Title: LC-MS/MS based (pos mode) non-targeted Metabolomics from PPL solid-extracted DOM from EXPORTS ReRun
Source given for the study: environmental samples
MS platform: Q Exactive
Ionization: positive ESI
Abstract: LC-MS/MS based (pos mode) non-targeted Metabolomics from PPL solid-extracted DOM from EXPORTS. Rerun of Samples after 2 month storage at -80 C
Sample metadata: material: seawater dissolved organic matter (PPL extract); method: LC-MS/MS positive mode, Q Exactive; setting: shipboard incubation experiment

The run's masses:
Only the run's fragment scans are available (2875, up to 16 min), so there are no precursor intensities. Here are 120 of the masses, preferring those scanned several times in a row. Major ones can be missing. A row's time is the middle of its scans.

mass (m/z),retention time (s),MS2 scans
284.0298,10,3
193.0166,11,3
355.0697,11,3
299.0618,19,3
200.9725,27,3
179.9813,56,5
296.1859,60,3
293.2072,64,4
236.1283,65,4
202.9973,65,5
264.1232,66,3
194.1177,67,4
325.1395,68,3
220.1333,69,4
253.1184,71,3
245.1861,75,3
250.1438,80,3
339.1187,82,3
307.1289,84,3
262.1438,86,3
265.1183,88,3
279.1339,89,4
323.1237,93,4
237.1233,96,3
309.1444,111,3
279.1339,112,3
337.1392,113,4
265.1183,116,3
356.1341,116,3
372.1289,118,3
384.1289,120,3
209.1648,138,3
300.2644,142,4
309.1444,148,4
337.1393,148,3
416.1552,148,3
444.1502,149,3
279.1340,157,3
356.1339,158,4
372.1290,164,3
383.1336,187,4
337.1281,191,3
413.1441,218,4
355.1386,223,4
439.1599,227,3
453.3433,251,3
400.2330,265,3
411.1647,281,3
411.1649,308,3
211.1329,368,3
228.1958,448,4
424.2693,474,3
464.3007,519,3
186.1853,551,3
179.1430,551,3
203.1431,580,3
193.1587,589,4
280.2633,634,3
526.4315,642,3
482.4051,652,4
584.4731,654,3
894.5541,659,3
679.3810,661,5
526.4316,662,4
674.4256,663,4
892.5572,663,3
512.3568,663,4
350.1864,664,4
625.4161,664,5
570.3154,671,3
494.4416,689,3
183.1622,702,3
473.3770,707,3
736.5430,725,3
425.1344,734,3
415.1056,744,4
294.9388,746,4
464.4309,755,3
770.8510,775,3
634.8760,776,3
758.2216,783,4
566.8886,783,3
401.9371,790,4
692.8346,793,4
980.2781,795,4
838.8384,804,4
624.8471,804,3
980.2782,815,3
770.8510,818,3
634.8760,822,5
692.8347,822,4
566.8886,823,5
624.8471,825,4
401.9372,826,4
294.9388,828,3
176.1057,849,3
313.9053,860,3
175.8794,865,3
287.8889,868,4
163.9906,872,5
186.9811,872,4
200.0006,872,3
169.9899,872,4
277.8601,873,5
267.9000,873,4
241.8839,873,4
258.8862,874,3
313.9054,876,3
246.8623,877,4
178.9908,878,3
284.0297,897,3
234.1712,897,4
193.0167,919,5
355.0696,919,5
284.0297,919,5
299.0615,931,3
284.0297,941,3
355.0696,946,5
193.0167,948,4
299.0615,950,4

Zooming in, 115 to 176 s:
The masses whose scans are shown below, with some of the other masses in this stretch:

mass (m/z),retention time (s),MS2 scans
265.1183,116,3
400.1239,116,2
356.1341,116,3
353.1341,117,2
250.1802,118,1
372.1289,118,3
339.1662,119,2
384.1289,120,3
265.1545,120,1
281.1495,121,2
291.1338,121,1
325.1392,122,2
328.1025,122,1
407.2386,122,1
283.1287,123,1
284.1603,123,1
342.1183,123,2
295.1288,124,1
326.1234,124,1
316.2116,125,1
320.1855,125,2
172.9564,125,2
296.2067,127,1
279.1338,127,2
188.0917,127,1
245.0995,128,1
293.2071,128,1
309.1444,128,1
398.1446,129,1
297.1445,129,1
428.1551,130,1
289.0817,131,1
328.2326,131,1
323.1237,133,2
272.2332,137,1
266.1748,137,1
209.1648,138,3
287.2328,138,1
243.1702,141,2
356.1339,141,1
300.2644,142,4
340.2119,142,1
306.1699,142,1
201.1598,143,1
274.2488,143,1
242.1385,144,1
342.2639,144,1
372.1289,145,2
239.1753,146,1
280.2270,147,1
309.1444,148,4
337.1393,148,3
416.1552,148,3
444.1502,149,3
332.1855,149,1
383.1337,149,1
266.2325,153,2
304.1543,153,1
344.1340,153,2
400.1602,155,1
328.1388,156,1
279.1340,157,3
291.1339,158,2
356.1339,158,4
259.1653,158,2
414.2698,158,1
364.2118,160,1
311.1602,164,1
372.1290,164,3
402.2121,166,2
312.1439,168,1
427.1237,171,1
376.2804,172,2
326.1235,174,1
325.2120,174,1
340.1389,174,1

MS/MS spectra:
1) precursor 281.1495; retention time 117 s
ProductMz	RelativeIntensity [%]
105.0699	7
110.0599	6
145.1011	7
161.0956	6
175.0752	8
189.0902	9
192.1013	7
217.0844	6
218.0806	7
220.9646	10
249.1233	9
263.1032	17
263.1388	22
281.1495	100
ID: Ion formula probably C14H21N2O4+.

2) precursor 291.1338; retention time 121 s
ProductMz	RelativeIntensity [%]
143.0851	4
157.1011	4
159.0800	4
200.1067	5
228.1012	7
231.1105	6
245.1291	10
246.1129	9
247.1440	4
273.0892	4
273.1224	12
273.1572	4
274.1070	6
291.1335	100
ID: The ion is C15H19N2O4+.

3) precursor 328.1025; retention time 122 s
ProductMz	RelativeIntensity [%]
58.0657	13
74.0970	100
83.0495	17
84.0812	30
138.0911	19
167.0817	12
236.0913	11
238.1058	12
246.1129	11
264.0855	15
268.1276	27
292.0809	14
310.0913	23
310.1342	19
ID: Ion formula probably C14H18NO8+.

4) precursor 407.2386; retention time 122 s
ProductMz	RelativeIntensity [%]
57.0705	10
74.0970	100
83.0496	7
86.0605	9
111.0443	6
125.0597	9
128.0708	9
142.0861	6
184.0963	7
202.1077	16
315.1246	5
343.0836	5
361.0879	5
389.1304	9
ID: Ion formula probably C18H35N2O8+. This ion alone may not settle the call.

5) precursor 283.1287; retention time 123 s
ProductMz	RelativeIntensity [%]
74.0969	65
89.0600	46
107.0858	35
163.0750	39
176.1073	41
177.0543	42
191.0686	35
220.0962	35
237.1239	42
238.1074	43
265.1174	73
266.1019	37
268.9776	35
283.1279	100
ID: Ion formula probably C13H19N2O5+.

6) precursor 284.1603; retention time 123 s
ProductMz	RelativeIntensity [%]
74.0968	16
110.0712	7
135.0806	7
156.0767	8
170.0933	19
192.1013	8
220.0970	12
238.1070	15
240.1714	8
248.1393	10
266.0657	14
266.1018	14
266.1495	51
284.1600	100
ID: Ion formula probably C13H22N3O4+. This ion alone may not settle the call.

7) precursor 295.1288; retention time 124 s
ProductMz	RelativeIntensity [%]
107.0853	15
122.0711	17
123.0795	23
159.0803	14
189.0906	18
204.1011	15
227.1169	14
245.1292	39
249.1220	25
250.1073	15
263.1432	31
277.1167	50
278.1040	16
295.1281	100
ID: The ion is C14H19N2O5+. This scan alone may not settle the call.

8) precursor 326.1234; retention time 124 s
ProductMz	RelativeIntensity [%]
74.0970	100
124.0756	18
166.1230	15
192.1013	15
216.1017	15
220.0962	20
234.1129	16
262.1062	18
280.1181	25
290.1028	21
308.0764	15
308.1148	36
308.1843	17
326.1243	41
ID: Ion C15H20NO7+, likely [M+H]+ of C15H19NO7; structure open.

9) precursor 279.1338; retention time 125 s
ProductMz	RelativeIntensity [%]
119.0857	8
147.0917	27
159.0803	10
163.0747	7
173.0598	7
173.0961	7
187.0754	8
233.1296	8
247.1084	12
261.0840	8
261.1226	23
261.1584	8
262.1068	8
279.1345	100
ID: Ion formula probably C14H19N2O4+.

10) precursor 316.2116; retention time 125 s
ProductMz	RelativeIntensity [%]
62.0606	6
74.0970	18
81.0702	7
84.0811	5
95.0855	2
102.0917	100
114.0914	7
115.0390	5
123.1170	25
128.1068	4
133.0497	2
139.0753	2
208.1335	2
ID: Ion C16H30NO5+, likely [M+H]+ of C16H29NO5; structure open.
Chance of each structure for C16H29NO5 [M+H]+:
- COC(=O)CCC(=O)OCCN1C(C)(C)CC(O)CC1(C)C, p=0.11
- CC1(C)CC(OC(=O)CCCC(=O)O)CC(C)(C)N1CCO (in silico), p=0.03
- COC(=O)CCC(=O)OC1CC(C)(C)N(CCO)C(C)(C)C1 (in silico), p=0.03
- not listed, p=0.83

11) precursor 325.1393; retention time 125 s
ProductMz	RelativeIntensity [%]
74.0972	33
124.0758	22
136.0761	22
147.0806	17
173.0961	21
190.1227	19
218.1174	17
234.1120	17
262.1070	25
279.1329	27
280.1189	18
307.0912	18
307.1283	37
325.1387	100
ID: Ion formula probably C15H21N2O6+. This scan alone may not settle the call.

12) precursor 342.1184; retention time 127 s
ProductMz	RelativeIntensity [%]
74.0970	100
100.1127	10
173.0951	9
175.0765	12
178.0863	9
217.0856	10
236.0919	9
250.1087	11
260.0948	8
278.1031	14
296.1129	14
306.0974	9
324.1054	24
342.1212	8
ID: Ion C15H20NO8+, likely [M+H]+ of C15H19NO8; structure open.

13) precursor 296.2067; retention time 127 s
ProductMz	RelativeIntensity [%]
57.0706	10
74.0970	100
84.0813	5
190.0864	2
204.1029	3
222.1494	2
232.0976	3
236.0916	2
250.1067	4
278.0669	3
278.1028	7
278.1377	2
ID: Candidate ion formulas, none certain: C13H30NO6+ 0.32. Low-mass fragments fit 74.0970 C4H12N+.

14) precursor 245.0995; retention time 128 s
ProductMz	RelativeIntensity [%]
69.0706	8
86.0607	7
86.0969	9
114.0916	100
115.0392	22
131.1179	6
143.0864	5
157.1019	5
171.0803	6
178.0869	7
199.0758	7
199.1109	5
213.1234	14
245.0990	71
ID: The ion is C9H18NaO6+. This ion alone may not settle the call.

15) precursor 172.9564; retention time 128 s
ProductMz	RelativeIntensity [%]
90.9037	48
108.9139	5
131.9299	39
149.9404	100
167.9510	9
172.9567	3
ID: Likely inorganic or metal-containing ion.

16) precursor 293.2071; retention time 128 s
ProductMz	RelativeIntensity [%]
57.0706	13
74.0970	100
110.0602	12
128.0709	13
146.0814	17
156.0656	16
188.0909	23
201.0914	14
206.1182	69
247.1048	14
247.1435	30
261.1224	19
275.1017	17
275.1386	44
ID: Low-mass fragments fit 146.0814 C6H12NO3+, 74.0970 C4H12N+.

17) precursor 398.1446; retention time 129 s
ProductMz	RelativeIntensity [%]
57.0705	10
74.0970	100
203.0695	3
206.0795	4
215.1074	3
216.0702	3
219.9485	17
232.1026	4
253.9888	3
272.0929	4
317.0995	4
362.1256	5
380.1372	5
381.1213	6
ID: Low-mass fragments fit 74.0970 C4H12N+, 57.0705 C4H9+.

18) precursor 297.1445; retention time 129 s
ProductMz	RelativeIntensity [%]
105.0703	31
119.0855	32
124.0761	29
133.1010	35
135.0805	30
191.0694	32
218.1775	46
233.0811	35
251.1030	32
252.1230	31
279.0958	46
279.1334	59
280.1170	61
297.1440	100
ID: Ion formula probably C14H21N2O5+. This scan alone may not settle the call.

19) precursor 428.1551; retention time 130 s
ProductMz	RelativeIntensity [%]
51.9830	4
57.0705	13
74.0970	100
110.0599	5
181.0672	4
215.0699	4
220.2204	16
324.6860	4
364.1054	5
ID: Low-mass fragments fit 110.0599 C6H8NO+, 74.0970 C4H12N+.

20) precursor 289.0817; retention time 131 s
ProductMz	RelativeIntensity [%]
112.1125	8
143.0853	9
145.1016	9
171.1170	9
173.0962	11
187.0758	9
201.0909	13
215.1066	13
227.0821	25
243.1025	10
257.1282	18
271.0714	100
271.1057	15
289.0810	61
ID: Ion formula probably C14H13N2O5+.

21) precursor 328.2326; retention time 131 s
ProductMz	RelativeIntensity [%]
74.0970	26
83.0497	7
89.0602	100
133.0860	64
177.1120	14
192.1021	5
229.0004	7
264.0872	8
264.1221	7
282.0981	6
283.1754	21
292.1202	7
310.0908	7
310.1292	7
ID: Ion formula probably C14H34NO7+. This scan alone may not settle the call.

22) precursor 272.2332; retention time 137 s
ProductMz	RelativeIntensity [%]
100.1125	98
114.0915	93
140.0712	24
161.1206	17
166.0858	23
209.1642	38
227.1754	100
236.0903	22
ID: Candidate ion formulas, none certain: C14H30N3O2+ 0.67. The first would be C14H29N3O2 as [M+H]+. Losses from the precursor: C2H7N to 227.1754. Low-mass fragments fit 114.0915 C6H12NO+, 100.1125 C6H14N+.

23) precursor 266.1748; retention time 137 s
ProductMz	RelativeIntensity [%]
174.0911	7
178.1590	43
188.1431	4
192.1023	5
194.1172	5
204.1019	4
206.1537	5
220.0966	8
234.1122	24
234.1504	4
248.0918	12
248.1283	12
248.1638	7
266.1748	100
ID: The ion is C15H24NO3+.

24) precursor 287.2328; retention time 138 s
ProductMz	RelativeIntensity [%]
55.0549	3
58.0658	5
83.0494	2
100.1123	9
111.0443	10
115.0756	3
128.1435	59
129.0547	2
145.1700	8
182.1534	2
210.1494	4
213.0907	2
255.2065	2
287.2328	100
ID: Ion C15H31N2O3+, likely [M+H]+ of C15H30N2O3; structure open.

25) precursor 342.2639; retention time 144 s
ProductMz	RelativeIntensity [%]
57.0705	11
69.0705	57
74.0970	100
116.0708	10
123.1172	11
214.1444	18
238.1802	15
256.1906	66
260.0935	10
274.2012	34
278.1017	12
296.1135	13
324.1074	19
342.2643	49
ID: Ion formula probably C19H36NO4+.

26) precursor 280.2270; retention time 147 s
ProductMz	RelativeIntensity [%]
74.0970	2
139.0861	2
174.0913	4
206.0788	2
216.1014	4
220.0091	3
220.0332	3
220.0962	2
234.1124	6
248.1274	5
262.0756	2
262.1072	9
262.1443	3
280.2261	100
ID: Ion formula probably C17H30NO2+.

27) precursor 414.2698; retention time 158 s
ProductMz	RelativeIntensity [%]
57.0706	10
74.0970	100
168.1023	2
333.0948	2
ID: Candidate ion formulas, none certain: C18H40NO9+ 0.70. Low-mass fragments fit 74.0970 C4H12N+.

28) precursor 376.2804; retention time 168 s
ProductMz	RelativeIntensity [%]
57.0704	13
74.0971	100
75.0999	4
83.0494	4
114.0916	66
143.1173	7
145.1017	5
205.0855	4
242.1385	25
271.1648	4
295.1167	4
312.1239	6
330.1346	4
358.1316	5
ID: Ion formula probably C18H38N3O5+. This ion alone may not settle the call.

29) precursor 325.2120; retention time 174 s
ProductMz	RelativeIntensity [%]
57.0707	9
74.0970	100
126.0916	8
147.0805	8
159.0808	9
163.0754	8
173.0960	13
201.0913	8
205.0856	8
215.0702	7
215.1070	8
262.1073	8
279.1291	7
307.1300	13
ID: Ion formula probably C17H29N2O4+. This ion alone may not settle the call.

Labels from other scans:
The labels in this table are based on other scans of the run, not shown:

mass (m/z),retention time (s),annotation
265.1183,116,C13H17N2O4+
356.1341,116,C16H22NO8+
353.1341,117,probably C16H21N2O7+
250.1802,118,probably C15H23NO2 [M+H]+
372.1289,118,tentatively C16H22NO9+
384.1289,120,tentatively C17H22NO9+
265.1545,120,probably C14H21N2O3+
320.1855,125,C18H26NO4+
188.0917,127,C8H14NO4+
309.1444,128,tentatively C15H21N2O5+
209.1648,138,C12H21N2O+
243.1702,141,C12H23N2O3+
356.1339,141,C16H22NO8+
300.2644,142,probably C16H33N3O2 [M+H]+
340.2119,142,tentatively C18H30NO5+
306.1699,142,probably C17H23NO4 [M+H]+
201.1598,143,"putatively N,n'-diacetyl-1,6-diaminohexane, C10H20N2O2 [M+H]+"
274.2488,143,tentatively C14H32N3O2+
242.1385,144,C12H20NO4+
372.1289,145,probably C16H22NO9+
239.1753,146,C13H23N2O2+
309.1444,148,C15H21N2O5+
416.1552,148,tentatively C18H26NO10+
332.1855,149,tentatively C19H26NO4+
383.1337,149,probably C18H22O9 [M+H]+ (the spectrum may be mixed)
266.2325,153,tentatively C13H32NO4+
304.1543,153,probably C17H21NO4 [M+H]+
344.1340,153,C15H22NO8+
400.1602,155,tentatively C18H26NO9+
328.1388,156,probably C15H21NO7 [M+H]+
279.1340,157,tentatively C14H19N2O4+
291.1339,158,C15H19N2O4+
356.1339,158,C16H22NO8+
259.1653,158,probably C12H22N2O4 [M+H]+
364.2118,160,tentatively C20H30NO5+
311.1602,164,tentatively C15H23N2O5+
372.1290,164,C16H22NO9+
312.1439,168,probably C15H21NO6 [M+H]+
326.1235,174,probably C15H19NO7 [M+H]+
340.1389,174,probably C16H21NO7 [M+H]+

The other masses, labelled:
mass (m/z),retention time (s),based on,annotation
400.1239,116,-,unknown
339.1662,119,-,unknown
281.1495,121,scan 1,tentatively C14H21N2O4+
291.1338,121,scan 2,C15H19N2O4+
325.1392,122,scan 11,tentatively C15H21N2O6+
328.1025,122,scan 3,tentatively C14H18NO8+
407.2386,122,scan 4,tentatively C18H35N2O8+
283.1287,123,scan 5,tentatively C13H19N2O5+
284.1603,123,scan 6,tentatively C13H22N3O4+
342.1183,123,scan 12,probably C15H19NO8 [M+H]+
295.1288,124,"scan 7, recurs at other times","probably C14H19N2O5+ (perhaps background, or a peak's tail)"
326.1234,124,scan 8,probably C15H19NO7 [M+H]+
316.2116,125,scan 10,probably C16H29NO5 [M+H]+
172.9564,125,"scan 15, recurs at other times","probably an inorganic or metal-containing ion (perhaps background, or a peak's tail)"
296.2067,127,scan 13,unknown
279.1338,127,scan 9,tentatively C14H19N2O4+
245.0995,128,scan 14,probably C9H18NaO6+
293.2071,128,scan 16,unknown
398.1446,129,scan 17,unknown
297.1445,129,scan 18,tentatively C14H21N2O5+
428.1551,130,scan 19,unknown
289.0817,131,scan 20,tentatively C14H13N2O5+
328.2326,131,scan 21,"tentatively C14H34NO7+, in a PEG-type series, so probably a contaminant"
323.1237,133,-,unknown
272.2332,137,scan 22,unknown
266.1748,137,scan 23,probably C15H24NO3+
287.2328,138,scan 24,probably C15H30N2O3 [M+H]+
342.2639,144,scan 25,tentatively C19H36NO4+
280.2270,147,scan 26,tentatively C17H30NO2+
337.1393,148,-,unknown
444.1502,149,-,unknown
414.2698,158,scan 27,unknown
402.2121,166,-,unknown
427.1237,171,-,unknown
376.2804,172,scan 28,tentatively C18H38N3O5+
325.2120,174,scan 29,tentatively C17H29N2O4+